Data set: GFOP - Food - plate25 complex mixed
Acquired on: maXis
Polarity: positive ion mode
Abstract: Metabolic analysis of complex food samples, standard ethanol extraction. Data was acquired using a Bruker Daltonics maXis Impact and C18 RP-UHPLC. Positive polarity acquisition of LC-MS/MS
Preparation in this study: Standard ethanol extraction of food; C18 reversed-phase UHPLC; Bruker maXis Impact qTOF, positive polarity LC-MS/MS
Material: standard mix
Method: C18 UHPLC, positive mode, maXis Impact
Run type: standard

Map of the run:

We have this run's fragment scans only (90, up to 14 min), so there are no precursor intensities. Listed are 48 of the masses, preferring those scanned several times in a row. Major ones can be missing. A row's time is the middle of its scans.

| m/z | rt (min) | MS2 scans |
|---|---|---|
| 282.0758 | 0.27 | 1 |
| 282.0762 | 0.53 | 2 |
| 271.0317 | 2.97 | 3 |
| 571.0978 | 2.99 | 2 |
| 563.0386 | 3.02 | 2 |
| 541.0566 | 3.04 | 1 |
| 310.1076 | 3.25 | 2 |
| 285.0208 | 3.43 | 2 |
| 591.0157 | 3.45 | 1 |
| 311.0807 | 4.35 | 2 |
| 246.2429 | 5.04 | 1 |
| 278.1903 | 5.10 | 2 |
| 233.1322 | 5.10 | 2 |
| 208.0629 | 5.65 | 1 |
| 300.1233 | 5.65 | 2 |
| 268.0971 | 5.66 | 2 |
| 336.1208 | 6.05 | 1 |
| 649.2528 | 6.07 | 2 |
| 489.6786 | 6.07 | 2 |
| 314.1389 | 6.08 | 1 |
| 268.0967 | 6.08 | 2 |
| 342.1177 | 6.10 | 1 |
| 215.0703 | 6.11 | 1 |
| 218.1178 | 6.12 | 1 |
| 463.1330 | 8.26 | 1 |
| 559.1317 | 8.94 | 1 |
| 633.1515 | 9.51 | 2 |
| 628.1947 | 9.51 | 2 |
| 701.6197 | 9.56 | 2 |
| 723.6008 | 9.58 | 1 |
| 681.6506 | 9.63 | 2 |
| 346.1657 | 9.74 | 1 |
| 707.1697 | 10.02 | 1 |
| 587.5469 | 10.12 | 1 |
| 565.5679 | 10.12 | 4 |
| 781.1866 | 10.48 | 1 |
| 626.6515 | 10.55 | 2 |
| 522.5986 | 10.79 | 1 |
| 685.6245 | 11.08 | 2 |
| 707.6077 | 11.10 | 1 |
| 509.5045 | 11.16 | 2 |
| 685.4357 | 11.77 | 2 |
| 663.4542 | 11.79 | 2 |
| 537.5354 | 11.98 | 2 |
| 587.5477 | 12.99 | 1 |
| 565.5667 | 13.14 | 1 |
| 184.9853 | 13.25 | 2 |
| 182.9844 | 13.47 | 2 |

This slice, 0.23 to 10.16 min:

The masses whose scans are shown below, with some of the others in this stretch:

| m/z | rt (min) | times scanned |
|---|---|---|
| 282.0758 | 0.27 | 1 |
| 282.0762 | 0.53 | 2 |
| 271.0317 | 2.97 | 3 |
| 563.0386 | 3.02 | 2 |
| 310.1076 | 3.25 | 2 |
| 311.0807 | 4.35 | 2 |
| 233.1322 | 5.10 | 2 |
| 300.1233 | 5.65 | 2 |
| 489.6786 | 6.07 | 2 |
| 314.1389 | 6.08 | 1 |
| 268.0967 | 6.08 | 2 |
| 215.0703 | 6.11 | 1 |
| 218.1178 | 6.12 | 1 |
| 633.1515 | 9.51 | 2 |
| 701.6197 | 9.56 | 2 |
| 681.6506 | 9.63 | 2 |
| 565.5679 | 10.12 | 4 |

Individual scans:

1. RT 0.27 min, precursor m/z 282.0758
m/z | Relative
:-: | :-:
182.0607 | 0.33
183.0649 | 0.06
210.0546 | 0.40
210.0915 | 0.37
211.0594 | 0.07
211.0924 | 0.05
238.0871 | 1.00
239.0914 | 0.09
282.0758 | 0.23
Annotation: C16H12NO4+; most likely C16H11NO4 as [M+H]+. No structure assigned. (p = 0.80).
Peaks:
282.0758 = C16H12NO4+ precursor
238.0871 = C15H12NO2+ (CO2 lost)
210.0915 = C14H12NO+ (C2O3 lost)
210.0546 = C13H8NO2+ (C3H4O2 lost)
182.0607 = C12H8NO+

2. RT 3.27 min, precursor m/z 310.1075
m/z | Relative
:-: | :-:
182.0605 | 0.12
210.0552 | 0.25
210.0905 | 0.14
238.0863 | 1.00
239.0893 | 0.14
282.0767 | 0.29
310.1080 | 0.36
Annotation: Tentative composition C18H16NO4+. (p = 0.58).
Peaks:
310.1080 = C18H16NO4+ precursor
282.0767 = C16H12NO4+ (C2H4 lost)
238.0863 = C15H12NO2+ (C3H4O2 lost)
210.0905 = C14H12NO+
210.0552 = C13H8NO2+
182.0605 = C12H8NO+

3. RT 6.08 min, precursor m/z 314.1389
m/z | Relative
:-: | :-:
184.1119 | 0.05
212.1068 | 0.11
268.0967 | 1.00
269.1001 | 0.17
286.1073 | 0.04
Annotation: Likely Coumarin 314, CCOC(=O)c1cc2cc3c4c(c2oc1=O)CCCN4CCC3 (C18H19NO4, [M+H]+). (p = 0.89). Class: Coumarins and derivatives.
Peaks:
286.1073 = C16H16NO4+ (C2H4 lost)
268.0967 = C16H14NO3+ (C2H6O lost)
212.1068 = C14H14NO+
184.1119 = C13H14N+
Structure candidates for C18H19NO4 [M+H]+, most likely first:
Coumarin 314, CCOC(=O)c1cc2cc3c4c(c2oc1=O)CCCN4CCC3 (0.89)
other (0.11)

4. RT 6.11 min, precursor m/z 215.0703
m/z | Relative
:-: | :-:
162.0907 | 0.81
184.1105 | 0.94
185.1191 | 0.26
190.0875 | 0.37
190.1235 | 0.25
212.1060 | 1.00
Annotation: Tentative composition C13H11O3+. Another ion of the same compound would help confirm this. Some main peaks are unassigned, so the spectrum may be mixed.

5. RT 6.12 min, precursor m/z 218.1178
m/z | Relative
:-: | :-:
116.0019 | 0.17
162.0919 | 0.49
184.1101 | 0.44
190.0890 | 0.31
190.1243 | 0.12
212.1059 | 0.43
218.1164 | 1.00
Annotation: Tentative composition C13H16NO2+. This spectrum alone may not be enough to confirm it.

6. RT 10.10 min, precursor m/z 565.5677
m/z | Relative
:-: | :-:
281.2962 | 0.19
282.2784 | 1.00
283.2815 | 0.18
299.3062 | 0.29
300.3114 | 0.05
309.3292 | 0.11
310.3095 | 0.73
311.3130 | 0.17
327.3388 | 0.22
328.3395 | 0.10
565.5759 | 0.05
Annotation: [M+H]+ of C36H72N2O2; a weak lead is N-[2-(hexadecanoylamino)ethyl]octadecanamide, CCCCCCCCCCCCCCCCCC(=O)NCCNC(=O)CCCCCCCCCCCCCCC or something close to it. (p = 0.52). Class: Fatty Acyls.
Peaks:
310.3095 = C20H40NO+
299.3062 = C18H39N2O+
282.2784 = C18H36NO+
281.2962 = C18H37N2+
Structure candidates for C36H72N2O2 [M+H]+, most likely first:
N-[2-(hexadecanoylamino)ethyl]octadecanamide, CCCCCCCCCCCCCCCCCC(=O)NCCNC(=O)CCCCCCCCCCCCCCC (0.43)
other (0.57)

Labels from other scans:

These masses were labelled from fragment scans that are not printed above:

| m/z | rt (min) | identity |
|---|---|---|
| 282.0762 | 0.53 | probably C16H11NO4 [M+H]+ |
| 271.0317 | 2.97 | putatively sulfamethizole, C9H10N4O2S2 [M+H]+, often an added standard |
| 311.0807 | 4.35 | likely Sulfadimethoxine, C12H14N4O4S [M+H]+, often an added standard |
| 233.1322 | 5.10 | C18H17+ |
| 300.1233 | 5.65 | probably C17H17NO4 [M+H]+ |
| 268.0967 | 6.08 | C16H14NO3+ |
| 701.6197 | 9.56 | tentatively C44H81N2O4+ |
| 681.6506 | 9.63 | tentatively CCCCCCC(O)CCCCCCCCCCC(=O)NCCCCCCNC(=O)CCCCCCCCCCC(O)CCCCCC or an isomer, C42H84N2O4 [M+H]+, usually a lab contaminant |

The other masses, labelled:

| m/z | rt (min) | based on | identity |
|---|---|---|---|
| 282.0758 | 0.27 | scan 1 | probably C16H11NO4 [M+H]+ |
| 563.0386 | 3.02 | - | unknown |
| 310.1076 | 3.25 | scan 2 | tentatively C18H16NO4+ |
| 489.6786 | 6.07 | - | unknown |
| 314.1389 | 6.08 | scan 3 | likely Coumarin 314, C18H19NO4 [M+H]+, usually a lab contaminant |
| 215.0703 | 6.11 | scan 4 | tentatively C13H11O3+ (the spectrum may be mixed) |
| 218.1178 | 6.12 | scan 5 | tentatively C13H16NO2+ |
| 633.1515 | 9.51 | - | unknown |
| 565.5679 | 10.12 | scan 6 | tentatively N-[2-(hexadecanoylamino)ethyl]octadecanamide or an isomer, C36H72N2O2 [M+H]+, usually a lab contaminant |